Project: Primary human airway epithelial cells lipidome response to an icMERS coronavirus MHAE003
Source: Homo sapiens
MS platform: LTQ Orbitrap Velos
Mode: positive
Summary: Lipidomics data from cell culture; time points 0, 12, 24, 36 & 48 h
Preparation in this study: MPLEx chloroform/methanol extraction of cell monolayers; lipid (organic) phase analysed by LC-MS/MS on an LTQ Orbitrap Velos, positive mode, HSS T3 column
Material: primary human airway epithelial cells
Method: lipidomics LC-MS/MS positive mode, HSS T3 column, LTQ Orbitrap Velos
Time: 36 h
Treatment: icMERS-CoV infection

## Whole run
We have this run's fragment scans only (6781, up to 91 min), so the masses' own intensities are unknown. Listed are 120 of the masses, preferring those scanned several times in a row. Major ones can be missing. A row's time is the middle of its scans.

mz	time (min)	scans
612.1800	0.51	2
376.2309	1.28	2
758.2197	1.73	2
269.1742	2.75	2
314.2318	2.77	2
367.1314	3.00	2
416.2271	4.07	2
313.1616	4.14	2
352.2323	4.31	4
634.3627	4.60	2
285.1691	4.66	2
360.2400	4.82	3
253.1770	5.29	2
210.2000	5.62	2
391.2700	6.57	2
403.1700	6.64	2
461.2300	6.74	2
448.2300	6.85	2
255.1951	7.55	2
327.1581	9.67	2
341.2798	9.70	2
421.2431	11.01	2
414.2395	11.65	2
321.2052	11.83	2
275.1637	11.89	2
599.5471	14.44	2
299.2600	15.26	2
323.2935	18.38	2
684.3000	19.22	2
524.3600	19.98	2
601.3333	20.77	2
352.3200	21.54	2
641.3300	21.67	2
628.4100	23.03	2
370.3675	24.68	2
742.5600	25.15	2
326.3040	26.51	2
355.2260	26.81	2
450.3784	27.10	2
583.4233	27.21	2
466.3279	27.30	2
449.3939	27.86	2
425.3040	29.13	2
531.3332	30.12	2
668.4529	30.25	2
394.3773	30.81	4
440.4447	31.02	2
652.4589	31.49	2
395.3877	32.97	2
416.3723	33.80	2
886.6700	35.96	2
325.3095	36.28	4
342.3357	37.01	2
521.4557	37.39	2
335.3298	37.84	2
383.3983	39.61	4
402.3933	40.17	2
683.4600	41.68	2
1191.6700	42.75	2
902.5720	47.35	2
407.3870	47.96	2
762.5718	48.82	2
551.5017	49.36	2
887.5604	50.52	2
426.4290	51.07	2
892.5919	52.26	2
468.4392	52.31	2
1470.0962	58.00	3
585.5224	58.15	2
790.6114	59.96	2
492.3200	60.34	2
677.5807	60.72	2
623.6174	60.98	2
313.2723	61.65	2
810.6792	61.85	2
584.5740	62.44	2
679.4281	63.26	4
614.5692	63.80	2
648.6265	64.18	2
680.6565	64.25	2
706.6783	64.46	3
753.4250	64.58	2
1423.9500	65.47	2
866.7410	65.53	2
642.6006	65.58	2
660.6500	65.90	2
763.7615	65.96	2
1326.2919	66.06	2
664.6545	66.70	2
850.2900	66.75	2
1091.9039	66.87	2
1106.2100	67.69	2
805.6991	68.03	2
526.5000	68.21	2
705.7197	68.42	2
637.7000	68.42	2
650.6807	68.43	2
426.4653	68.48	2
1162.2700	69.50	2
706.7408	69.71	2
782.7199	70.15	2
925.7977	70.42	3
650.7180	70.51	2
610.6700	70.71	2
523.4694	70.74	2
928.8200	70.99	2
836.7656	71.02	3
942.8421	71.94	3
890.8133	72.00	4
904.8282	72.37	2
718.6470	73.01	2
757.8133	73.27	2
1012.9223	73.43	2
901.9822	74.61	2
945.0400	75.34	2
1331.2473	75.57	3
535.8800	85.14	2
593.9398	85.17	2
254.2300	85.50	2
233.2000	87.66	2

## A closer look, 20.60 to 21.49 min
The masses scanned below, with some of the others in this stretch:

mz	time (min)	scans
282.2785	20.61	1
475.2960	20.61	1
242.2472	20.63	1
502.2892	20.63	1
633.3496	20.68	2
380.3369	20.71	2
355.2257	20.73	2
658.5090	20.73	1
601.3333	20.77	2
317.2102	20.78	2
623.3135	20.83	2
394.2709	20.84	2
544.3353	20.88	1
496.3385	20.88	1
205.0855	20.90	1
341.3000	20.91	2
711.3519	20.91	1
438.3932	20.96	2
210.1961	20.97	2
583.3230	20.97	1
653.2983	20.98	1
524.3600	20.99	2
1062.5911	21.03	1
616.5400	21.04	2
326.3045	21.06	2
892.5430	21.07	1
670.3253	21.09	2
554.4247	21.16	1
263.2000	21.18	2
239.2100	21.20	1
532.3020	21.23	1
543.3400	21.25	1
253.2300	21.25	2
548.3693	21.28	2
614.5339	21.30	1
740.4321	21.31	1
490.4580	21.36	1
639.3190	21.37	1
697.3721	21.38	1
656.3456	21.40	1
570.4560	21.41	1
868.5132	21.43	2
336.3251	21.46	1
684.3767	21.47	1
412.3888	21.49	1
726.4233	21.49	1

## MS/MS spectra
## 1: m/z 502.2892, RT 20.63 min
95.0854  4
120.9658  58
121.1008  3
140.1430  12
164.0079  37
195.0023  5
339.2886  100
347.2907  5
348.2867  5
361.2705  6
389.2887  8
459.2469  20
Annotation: Likely formula C23H46NO7P ([M+Na]+, ion C23H46NNaO7P+). Class: Glycerophospholipids.
Peaks: 140.1430 C9H18N+; 164.0079 C2H8NNaO4P+; 195.0023 C3H9NaO6P+; 339.2886 C21H39O3+ (C2H7NNaO4P lost); 347.2907 C21H40NaO2+ (C2H6NO5P lost); 361.2705 C21H38NaO3+ (C2H8NO4P lost); 459.2469 C21H41NaO7P+ (C2H5N lost)

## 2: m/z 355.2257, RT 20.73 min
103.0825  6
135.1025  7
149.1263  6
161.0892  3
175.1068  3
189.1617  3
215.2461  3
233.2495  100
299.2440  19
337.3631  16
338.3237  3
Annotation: Composition C23H31O3+; not identified further. This scan alone may not settle the call. Some main peaks are unassigned, so the spectrum may be mixed.

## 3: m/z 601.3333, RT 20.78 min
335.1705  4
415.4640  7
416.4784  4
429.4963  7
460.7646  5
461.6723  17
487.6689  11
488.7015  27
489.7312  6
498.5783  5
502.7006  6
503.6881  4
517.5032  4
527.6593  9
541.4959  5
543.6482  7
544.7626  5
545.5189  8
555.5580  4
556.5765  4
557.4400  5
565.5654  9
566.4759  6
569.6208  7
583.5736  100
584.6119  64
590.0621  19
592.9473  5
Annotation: Composition C27H54O12P+; not identified further. Another ion of the same compound would help confirm this. Some main peaks are unassigned, so the spectrum may be mixed.

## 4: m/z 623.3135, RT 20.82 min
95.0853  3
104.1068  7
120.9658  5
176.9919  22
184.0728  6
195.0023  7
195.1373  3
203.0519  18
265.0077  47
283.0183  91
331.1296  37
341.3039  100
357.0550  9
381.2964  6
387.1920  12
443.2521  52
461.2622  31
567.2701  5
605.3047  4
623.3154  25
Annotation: Probably LPI 18:0, C27H53O12P, as [M+Na]+.
Peaks: 176.9919 C3H7NaO5P+; 195.0023 C3H9NaO6P+; 203.0519 C6H12NaO6+; 265.0077 C6H11NaO8P+; 283.0183 C6H13NaO9P+; 341.3039 C21H41O3+; 381.2964 C21H42NaO4+; 387.1920 C17H33NaO6P+; 443.2521 C21H41NaO6P+ (C6H12O6 lost); 461.2622 C21H43NaO7P+ (C6H10O5 lost); 623.3154 C27H53NaO12P+ precursor

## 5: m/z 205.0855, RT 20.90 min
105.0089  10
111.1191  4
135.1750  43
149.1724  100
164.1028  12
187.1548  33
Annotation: Composition C12H13O3+; not identified further. This scan alone may not settle the call. Some main peaks are unassigned, so the spectrum may be mixed.

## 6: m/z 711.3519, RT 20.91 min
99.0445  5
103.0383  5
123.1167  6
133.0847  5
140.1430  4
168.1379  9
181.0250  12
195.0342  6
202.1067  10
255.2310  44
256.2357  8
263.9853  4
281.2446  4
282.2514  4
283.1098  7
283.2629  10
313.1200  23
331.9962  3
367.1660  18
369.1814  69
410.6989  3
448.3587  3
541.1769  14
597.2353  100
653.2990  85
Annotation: Fragments with one fitting formula: 123.1167 C9H15+, 103.0383 C4H7O3+. No formula scored well. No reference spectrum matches.

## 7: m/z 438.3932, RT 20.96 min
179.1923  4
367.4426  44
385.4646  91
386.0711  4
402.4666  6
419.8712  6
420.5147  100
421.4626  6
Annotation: Composition C27H52NO3+; not identified further. This scan alone may not settle the call. Some main peaks are unassigned, so the spectrum may be mixed.

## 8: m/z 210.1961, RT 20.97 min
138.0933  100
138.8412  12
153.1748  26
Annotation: Composition C12H24N3+; not identified further. This scan alone may not settle the call. Some main peaks are unassigned, so the spectrum may be mixed.

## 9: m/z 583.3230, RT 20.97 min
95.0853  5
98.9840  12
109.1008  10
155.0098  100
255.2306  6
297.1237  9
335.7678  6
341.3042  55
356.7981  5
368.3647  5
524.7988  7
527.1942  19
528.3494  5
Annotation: Probably LPI 18:0, C27H53O12P, as [M+H-H2O]+.
Peaks: 95.0853 C7H11+; 98.9840 H4O4P+; 109.1008 C8H13+; 155.0098 C3H8O5P+; 255.2306 C16H31O2+; 297.1237 C15H22O4P+; 341.3042 C21H41O3+

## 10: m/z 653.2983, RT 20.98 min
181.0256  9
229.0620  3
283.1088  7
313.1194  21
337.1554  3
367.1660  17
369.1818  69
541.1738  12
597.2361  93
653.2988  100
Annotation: Best ion formula, uncertain: C33H51O9P2+.
Peaks: 181.0256 C5H10O5P+; 283.1088 C14H20O4P+; 313.1194 C15H22O5P+; 369.1818 C19H30O5P+; 541.1738 C25H35O9P2+ (C8H16 lost); 597.2361 C29H43O9P2+ (C4H8 lost); 653.2988 C33H51O9P2+ precursor

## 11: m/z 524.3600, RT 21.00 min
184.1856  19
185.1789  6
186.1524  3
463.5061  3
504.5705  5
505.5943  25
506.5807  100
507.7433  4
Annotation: Best ion formula, uncertain: C26H53NO7P+. What was isolated is the M+2 isotope of that ion.

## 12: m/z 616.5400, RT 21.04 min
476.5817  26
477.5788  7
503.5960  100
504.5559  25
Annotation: Likely inorganic or metal-containing ion.

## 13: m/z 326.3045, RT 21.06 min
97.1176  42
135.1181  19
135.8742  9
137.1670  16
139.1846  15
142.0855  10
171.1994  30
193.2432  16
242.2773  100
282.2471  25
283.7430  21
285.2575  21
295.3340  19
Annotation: Best ion formula, uncertain: C20H40NO2+. Some main peaks are unassigned, so the spectrum may be mixed.

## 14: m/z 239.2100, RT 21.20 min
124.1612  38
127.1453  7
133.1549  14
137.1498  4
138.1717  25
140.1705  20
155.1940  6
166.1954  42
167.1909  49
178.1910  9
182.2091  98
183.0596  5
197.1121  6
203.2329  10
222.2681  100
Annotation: Best ion formula, uncertain: C14H27N2O+. This scan alone may not settle the call. Some main peaks are unassigned, so the spectrum may be mixed.

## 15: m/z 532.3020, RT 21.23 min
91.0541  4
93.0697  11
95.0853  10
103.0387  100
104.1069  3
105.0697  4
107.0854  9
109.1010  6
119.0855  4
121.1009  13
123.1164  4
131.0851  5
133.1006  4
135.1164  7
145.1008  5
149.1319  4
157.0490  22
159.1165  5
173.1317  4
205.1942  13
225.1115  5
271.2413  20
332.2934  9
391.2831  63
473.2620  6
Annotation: Best ion formula, uncertain: C26H47NO8P+.
Peaks: 93.0697 C7H9+; 95.0853 C7H11+; 103.0387 C4H7O3+; 105.0697 C8H9+; 107.0854 C8H11+; 109.1010 C8H13+; 119.0855 C9H11+; 121.1009 C9H13+; 123.1164 C9H15+; 131.0851 C10H11+; 135.1164 C10H15+; 145.1008 C11H13+; 149.1319 C11H17+; 157.0490 C7H9O4+; 159.1165 C12H15+; 205.1942 C15H25+; 225.1115 C12H17O4+; 271.2413 C20H31+; 332.2934 C22H38NO+; 391.2831 C24H39O4+ (C2H8NO4P lost)

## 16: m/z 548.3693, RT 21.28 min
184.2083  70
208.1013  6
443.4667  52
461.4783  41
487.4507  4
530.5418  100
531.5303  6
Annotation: Best ion formula, uncertain: C28H55NO7P+. Some main peaks are unassigned, so the spectrum may be mixed.

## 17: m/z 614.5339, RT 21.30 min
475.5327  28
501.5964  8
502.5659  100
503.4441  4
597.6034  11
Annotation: Likely inorganic or metal-containing ion.

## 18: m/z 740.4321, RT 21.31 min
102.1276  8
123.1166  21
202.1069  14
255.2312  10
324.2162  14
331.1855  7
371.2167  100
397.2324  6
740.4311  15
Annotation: Fragments with one fitting formula: 123.1166 C9H15+, 102.1276 C6H16N+. Candidate ion formulas, none certain: C40H63NNaO10+, score 0.21. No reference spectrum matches.

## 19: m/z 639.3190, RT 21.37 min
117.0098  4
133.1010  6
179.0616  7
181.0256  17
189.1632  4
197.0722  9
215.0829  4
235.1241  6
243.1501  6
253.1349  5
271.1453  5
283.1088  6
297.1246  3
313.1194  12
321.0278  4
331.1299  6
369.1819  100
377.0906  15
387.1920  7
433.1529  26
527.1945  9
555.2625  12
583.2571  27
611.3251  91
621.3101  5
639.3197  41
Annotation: Mass differences fit CO to 611.3251, C4H8 to 583.2571. Fragments with one fitting formula: 133.1010 C10H13+. No formula scored well. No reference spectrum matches.

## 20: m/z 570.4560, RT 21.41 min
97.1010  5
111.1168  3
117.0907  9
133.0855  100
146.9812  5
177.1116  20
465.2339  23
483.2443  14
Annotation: Likely formula C29H60O9 ([M+NH4]+, ion C29H64NO9+). Class: Organooxygen compounds.
Ranked candidates for C29H60O9 [M+NH4]+: CCCCCCCCCCCCCOCCOCCOCCOCCOCCOCCOCCOCCO, p=43%; CCCCCCCCCCCC(C)OCCOCCOCCOCCOCCOCCOCCOCCO, p=15%; CC(C)CCCCCCCCCCOCCOCCOCCOCCOCCOCCOCCOCCO, p=5%; something else, p=37%
Peaks: 97.1010 C7H13+; 117.0907 C6H13O2+; 133.0855 C6H13O3+; 177.1116 C8H17O4+

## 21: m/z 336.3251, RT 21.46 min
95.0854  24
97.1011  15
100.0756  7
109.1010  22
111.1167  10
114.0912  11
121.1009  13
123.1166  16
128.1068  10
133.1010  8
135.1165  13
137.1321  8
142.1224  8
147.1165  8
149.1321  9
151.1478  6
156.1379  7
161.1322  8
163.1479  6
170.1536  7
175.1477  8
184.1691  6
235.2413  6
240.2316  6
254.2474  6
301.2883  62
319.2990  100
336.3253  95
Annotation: Composition C22H42NO+; not identified further.
Peaks: 95.0854 C7H11+; 97.1011 C7H13+; 100.0756 C5H10NO+; 109.1010 C8H13+; 111.1167 C8H15+; 114.0912 C6H12NO+; 121.1009 C9H13+; 123.1166 C9H15+; 128.1068 C7H14NO+; 133.1010 C10H13+; 135.1165 C10H15+; 137.1321 C10H17+ (C12H25NO lost); 142.1224 C8H16NO+ (C14H26 lost); 147.1165 C11H15+; 149.1321 C11H17+ (C11H25NO lost); 151.1478 C11H19+ (C11H23NO lost); 156.1379 C9H18NO+ (C13H24 lost); 161.1322 C12H17+; 163.1479 C12H19+ (C10H23NO lost); 170.1536 C10H20NO+ (C12H22 lost); 175.1477 C13H19+; 184.1691 C11H22NO+ (C11H20 lost); 235.2413 C17H31+ (C5H11NO lost); 240.2316 C15H30NO+ (C7H12 lost); 254.2474 C16H32NO+ (C6H10 lost); 301.2883 C22H37+ (H2O + NH3 lost); 319.2990 C22H39O+ (NH3 lost); 336.3253 C22H42NO+ precursor

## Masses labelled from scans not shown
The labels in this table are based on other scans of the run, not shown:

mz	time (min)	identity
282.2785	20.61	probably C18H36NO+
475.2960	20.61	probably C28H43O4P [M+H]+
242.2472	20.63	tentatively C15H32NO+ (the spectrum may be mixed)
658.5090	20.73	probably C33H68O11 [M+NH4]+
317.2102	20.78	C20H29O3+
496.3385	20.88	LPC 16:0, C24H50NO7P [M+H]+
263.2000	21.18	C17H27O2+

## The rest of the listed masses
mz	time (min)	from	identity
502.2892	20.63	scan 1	probably C23H46NO7P [M+Na]+
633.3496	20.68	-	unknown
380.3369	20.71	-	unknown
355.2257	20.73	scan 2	probably C23H31O3+ (the spectrum may be mixed)
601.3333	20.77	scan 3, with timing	probably [M+H]+ of the molecule that gives 623.3135 (likely LPI 18:0)
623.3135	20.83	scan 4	likely LPI 18:0, C27H53O12P [M+Na]+
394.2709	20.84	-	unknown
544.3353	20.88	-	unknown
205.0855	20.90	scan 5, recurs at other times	probably C12H13O3+ (the spectrum may be mixed) (perhaps background, or a peak's tail)
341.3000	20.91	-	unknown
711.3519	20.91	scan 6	unknown
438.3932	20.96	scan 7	probably C27H52NO3+ (the spectrum may be mixed)
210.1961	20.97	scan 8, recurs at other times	probably C12H24N3+ (the spectrum may be mixed) (perhaps background, or a peak's tail)
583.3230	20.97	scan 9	likely LPI 18:0, C27H53O12P [M+H-H2O]+
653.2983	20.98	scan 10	tentatively C33H51O9P2+
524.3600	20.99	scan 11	perhaps an isotope peak of C26H53NO7P+
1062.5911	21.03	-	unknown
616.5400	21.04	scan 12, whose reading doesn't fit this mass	unknown
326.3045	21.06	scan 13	tentatively C20H40NO2+ (the spectrum may be mixed)
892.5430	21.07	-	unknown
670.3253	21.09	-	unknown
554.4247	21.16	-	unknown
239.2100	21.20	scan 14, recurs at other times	tentatively C14H27N2O+ (the spectrum may be mixed) (perhaps background, or a peak's tail)
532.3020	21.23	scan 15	tentatively C26H47NO8P+
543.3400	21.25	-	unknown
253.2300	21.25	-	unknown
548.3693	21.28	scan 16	tentatively C28H55NO7P+ (the spectrum may be mixed)
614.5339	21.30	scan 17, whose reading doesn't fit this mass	unknown
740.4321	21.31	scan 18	unknown
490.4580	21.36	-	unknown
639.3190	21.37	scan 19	unknown
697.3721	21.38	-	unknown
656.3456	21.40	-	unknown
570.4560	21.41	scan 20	probably C29H60O9 [M+NH4]+
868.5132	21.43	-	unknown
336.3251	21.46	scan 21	C22H42NO+
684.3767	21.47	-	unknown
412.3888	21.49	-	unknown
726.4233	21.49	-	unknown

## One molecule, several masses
- At 20.83 min, 2 masses probably come from one molecule, likely LPI 18:0 (C27H53O12P): 623.3135 [M+Na]+ and 601.3333 [M+H]+.